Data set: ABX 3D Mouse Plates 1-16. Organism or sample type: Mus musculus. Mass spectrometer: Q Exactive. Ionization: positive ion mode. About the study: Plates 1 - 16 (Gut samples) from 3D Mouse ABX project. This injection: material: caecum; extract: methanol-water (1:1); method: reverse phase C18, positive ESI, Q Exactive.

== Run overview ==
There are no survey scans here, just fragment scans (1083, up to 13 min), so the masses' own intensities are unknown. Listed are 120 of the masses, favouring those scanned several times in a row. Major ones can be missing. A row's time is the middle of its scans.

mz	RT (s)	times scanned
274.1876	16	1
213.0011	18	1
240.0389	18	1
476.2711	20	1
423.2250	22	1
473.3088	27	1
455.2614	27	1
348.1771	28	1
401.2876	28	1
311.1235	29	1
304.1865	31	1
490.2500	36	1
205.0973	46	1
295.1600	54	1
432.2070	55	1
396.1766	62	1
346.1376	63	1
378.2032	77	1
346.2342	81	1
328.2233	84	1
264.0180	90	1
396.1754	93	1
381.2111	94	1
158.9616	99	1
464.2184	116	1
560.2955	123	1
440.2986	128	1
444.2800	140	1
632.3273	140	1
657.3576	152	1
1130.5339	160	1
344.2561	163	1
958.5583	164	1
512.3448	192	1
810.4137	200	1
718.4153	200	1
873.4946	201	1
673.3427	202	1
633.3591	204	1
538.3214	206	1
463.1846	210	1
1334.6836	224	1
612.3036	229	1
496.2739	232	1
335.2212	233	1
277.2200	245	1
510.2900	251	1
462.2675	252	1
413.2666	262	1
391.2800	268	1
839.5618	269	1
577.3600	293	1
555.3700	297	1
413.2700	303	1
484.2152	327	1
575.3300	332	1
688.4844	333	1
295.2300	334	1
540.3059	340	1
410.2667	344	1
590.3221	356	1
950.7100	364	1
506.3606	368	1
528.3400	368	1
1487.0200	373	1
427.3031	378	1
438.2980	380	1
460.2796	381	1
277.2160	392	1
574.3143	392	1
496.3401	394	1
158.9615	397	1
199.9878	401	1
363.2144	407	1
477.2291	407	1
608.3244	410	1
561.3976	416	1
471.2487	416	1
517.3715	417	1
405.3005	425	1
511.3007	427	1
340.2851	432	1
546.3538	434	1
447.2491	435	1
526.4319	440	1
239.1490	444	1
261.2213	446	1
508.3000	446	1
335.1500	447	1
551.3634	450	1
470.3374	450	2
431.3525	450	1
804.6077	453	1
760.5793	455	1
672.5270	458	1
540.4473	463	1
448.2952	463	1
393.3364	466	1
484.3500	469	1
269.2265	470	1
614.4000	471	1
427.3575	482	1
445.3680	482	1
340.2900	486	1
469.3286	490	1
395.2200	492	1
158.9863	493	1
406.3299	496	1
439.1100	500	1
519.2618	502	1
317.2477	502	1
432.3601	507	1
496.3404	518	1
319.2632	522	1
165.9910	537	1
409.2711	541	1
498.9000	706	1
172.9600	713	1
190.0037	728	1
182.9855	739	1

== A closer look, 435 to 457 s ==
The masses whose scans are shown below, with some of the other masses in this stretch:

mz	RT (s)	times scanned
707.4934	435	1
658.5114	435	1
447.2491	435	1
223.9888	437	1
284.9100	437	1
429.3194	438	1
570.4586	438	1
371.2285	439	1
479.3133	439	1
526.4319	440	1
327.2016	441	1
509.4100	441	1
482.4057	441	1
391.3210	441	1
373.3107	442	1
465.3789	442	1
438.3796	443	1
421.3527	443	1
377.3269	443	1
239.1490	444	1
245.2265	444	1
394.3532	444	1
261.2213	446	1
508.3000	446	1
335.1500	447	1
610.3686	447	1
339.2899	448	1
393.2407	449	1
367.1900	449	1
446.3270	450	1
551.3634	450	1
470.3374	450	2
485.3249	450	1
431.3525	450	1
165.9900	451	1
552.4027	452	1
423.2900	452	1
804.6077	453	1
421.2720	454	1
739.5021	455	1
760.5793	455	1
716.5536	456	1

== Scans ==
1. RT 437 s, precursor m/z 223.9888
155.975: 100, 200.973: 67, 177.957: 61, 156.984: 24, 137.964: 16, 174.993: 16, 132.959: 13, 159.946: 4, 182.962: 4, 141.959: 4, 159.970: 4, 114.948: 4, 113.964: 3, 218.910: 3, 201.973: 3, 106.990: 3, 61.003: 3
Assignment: Likely inorganic or metal-containing ion. (p = 0.80)

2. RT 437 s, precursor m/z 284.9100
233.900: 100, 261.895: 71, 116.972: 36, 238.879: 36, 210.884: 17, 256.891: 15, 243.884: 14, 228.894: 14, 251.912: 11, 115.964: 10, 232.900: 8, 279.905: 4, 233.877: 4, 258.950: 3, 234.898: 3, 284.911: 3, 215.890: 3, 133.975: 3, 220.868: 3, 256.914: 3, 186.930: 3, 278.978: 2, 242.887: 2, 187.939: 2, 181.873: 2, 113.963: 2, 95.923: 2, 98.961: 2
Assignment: Likely inorganic or metal-containing ion. (p = 0.80)

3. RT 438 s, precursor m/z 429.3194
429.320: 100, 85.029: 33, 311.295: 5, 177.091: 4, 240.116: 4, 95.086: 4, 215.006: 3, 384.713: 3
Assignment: Candidate ion formulas, none certain: C24H45O6+ 0.13. Fragments with one fitting formula: 95.086 C7H11+, 85.029 C4H5O2+.

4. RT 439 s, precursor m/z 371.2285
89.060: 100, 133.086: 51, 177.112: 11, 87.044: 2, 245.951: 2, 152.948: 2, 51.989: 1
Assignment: Tentatively Octaethylene glycol, OCCOCCOCCOCCOCCOCCOCCOCCO (C16H34O9, [M+H]+). (p = 0.54).
Peak formulas, by exact mass: 89.060 C4H9O2+; 133.086 C6H13O3+; 177.112 C8H17O4+
Chance of each structure for C16H34O9 [M+H]+: Octaethylene glycol, OCCOCCOCCOCCOCCOCCOCCOCCO, p=54%; not listed, p=46%

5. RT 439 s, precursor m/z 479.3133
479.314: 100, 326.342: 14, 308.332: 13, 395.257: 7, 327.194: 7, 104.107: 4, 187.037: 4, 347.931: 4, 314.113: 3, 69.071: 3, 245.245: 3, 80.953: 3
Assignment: Ion formula C29H44NaO4+; adduct and structure open. A better scan would help confirm this.

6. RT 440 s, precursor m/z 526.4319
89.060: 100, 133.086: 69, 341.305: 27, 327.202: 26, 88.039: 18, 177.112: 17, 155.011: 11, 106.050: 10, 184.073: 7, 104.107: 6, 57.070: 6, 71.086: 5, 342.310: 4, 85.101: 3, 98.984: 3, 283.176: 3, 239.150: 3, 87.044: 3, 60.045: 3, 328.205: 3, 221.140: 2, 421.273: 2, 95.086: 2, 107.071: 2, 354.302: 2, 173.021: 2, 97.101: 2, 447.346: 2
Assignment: Ion C27H60NO8+, likely [M+NH4]+ of C27H56O8; structure open. (p = 0.80).
Peak formulas, by exact mass: 57.070 C4H9+; 71.086 C5H11+; 327.202 C14H31O8+
Chance of each structure for C27H56O8 [M+NH4]+: CCCCCCCCCCCCCOCCOCCOCCOCCOCCOCCOCCO, p=22%; CCCCCCCCCCCC(C)OCCOCCOCCOCCOCCOCCOCCO (in silico), p=6%; CC(C)CCCCCCCCCCOCCOCCOCCOCCOCCOCCOCCO, p=4%; not listed, p=68%

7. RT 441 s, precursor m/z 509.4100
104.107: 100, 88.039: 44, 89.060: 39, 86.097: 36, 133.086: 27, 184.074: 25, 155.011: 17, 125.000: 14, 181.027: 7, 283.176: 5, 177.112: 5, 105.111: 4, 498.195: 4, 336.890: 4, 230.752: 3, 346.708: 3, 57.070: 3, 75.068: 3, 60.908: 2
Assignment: Fragments with one fitting formula: 133.086 C6H13O3+, 104.107 C5H14NO+, 89.060 C4H9O2+, 88.039 C3H6NO2+, 86.097 C5H12N+.

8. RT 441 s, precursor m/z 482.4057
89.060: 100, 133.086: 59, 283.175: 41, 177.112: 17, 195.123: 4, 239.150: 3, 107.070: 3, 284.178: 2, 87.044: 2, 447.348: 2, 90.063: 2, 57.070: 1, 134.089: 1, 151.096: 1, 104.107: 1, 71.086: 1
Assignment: Ion C25H56NO7+, likely [M+NH4]+ of C25H52O7; structure open. (p = 0.89).
Peak formulas, by exact mass: 283.175 C12H27O7+
Chance of each structure for C25H52O7 [M+NH4]+: CCCCCCCCCCCCCOCCOCCOCCOCCOCCOCCO, p=27%; CCCCCCCCCCCC(C)OCCOCCOCCOCCOCCOCCO (in silico), p=8%; not listed, p=65%

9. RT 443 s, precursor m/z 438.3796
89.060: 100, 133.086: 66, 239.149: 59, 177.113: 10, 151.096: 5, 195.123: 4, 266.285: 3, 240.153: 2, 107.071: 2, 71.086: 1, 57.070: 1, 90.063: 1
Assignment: Ion C23H52NO6+, likely [M+NH4]+ of C23H48O6; structure open. (p = 0.89). Likely class: Organooxygen compounds.
Peak formulas, by exact mass: 151.096 C6H15O4+; 195.123 C8H19O5+; 239.149 C10H23O6+
Chance of each structure for C23H48O6 [M+NH4]+: 2-[2-[2-[2-(2-tridecoxyethoxy)ethoxy]ethoxy]ethoxy]ethanol, CCCCCCCCCCCCCOCCOCCOCCOCCOCCO, p=20%; CCCCCCCCCCCC(C)OCCOCCOCCOCCOCCO (in silico), p=11%; not listed, p=69%

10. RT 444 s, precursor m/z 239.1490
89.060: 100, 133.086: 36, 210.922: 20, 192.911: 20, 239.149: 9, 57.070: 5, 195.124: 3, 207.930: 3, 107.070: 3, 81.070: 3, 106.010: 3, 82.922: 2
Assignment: Likely pentaethylene glycol, OCCOCCOCCOCCOCCO (C10H22O6, [M+H]+). (p = 0.86).
Peak formulas, by exact mass: 57.070 C4H9+; 89.060 C4H9O2+ (*CCOCCO); 133.086 C6H13O3+ (*CCOCCOCCO); 239.149 C10H23O6+ (precursor)
Chance of each structure for C10H22O6 [M+H]+: pentaethylene glycol, OCCOCCOCCOCCOCCO, p=86%; not listed, p=14%

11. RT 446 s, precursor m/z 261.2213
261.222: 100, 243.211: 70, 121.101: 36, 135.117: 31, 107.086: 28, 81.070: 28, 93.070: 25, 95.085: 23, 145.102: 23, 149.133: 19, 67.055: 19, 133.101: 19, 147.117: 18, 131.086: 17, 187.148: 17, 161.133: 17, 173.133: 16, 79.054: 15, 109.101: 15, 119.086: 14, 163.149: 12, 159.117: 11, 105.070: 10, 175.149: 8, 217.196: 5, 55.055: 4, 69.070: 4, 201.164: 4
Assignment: Tentatively the lipid FA 18:3 (C18H30O2, [M+H-H2O]+). (p = 0.54).
Peak formulas, by exact mass: 55.055 C4H7+; 67.055 C5H7+; 69.070 C5H9+; 79.054 C6H7+; 81.070 C6H9+; 93.070 C7H9+; 95.085 C7H11+; 105.070 C8H9+; 107.086 C8H11+; 109.101 C8H13+; 119.086 C9H11+; 121.101 C9H13+; 131.086 C10H11+; 133.101 C10H13+; 135.117 C10H15+; 145.102 C11H13+; 147.117 C11H15+; 149.133 C11H17+; 159.117 C12H15+; 161.133 C12H17+; 163.149 C12H19+ (loss of C6H10O); 173.133 C13H17+ (loss of C5H12O); 175.149 C13H19+ (loss of C5H10O); 187.148 C14H19+ (loss of C4H10O); 201.164 C15H21+ (loss of C3H8O); 217.196 C16H25+ (loss of C2H4O); 243.211 C18H27+ (loss of H2O); 261.222 C18H29O+ (precursor)

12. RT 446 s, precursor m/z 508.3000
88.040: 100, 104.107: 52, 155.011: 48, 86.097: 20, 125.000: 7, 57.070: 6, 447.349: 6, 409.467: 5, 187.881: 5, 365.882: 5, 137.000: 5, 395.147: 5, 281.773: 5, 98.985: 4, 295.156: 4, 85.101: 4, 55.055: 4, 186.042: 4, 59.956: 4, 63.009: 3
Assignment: Fragments with one fitting formula: 104.107 C5H14NO+, 88.040 C3H6NO2+, 86.097 C5H12N+, 57.070 C4H9+.

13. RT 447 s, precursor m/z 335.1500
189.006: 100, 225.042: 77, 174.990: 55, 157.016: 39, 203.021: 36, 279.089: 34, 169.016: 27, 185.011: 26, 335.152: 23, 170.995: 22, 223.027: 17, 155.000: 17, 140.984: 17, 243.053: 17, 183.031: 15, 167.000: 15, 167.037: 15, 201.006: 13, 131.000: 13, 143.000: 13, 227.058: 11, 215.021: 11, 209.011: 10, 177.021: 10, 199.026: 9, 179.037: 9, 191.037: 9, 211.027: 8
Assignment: Reads as nickel adduct ion (NiC16H27N3O+). (p = 0.84)

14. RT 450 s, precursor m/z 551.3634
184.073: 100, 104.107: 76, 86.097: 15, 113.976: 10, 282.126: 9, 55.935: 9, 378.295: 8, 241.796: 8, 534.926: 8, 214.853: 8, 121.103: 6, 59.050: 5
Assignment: Fragments with one fitting formula: 104.107 C5H14NO+, 86.097 C5H12N+, 59.050 C3H7O+.

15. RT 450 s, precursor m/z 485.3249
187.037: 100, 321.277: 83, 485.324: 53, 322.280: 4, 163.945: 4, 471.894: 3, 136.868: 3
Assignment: Best ion formula, uncertain: C28H46NaO5+. (p = 0.63).
Peak formulas, by exact mass: 187.037 C9H8NaO3+; 321.277 C19H38NaO2+; 485.324 C28H46NaO5+ (precursor)

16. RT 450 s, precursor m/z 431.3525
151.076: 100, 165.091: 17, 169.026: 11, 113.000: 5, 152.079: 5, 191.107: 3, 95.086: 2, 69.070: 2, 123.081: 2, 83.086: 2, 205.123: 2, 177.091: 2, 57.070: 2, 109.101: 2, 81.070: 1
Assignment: Ion C28H47O3+, likely [M+H]+ of C28H46O3; structure open. (p = 0.83).
Peak formulas, by exact mass: 151.076 C9H11O2+; 165.091 C10H13O2+
Chance of each structure for C28H46O3 [M+H]+: Cc1c(O)cc2c(c1C)OC(C)(CCCC(C)CCCC(C)CCCC(C)C=O)CC2 (in silico), p=8%; Cc1c(O)cc2c(c1C)OC(C)(CCCC(C)CCCC(C)CCCC(C)C)CC2=O, p=4%; Cc1c(O)cc2c(c1C)OC(C)(CCCC(C)CCCC(C)CCC1OC1(C)C)CC2 (in silico), p=3%; not listed, p=85%

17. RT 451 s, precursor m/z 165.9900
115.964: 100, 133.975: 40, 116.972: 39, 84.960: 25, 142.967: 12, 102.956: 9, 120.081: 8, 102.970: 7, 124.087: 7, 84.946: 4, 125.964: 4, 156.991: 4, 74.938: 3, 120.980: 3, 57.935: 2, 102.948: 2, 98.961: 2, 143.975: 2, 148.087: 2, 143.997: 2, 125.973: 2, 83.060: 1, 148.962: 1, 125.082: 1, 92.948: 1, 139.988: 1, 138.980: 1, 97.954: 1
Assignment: Likely inorganic or metal-containing ion. (p = 0.80)

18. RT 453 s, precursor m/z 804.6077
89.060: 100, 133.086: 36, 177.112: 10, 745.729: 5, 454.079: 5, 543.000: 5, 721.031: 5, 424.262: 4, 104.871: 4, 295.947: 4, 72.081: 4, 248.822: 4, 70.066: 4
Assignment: Fragments with one fitting formula: 133.086 C6H13O3+, 89.060 C4H9O2+.

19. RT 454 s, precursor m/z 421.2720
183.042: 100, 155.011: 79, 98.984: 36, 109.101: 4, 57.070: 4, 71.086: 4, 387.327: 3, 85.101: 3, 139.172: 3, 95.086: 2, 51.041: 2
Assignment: Best ion formula, uncertain: C21H42O6P+. (p = 0.58).
Peak formulas, by exact mass: 98.984 H4O4P+; 109.101 C8H13+; 155.011 C3H8O5P+; 183.042 C5H12O5P+

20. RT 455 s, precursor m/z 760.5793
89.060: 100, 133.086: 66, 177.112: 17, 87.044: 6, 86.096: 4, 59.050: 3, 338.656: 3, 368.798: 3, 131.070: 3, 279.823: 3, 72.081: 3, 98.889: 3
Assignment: [M+NH4]+ of C38H78O13; a weak lead is CCCCCCCCCCCCCCOCCOCCOCCOCCOCCOCCOCCOCCOCCOCCOCCOCCO or something close to it. (p = 0.64).
Peak formulas, by exact mass: 87.044 C4H7O2+; 89.060 C4H9O2+; 133.086 C6H13O3+; 177.112 C8H17O4+

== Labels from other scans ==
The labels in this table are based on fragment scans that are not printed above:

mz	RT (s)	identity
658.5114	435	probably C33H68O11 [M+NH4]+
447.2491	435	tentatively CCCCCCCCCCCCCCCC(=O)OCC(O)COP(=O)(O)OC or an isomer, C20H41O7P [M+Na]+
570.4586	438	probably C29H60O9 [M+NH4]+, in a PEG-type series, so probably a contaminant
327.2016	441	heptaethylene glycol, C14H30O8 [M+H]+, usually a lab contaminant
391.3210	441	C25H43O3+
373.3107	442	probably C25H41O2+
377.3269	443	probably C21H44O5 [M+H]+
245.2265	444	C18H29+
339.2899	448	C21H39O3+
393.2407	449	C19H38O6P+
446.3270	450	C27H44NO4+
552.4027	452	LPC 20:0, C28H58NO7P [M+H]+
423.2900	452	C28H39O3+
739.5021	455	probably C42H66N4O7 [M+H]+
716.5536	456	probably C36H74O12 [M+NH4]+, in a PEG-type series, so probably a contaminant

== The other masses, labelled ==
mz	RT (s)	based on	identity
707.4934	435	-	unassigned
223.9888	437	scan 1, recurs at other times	probably an inorganic or metal-containing ion (perhaps background, or a peak's tail)
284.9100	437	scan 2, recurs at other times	probably an inorganic or metal-containing ion (perhaps background, or a peak's tail)
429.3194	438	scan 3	unassigned
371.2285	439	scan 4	tentatively Octaethylene glycol, C16H34O9 [M+H]+, usually a lab contaminant
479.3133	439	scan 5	probably C29H44NaO4+
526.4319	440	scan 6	probably C27H56O8 [M+NH4]+, in a PEG-type series, so probably a contaminant
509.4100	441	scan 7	unassigned
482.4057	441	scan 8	probably C25H52O7 [M+NH4]+, in a PEG-type series, so probably a contaminant
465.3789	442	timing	probably [M+H]+ of the molecule that gives 482.4057 (C25H52O7), in a PEG-type series, so probably a contaminant
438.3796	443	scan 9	probably C23H48O6 [M+NH4]+, in a PEG-type series, so probably a contaminant
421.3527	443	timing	probably [M+H]+ of the molecule that gives 438.3796 (C23H48O6), in a PEG-type series, so probably a contaminant
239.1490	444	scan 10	likely pentaethylene glycol, C10H22O6 [M+H]+, usually a lab contaminant
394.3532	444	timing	probably [M+NH4]+ of the molecule that gives 377.3269 (C21H44O5)
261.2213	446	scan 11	tentatively FA 18:3, C18H30O2 [M+H-H2O]+
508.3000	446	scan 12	unassigned
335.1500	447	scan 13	probably a nickel adduct ion
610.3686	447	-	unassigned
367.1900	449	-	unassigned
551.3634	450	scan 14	unassigned
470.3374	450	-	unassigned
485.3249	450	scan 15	tentatively C28H46NaO5+
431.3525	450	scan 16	probably C28H46O3 [M+H]+
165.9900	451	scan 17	probably an inorganic or metal-containing ion
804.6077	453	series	likely a PEG-type polymer or detergent, in a series with steps of C2H4O
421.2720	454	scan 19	tentatively C21H42O6P+
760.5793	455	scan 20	tentatively CCCCCCCCCCCCCCOCCOCCOCCOCCOCCOCCOCCOCCOCCOCCOCCOCCO or an isomer, C38H78O13 [M+NH4]+, usually a lab contaminant

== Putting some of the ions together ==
- At 441 s, 2 masses probably come from one molecule, C25H52O7, in a PEG-type series, so probably a contaminant: 482.4057 [M+NH4]+ and 465.3789 [M+H]+.
- At 443 s, 2 masses probably come from one molecule, C23H48O6, in a PEG-type series, so probably a contaminant: 438.3796 [M+NH4]+ and 421.3527 [M+H]+.
- At 443 s, 2 masses probably come from one molecule, C21H44O5: 377.3269 [M+H]+ and 394.3532 [M+NH4]+.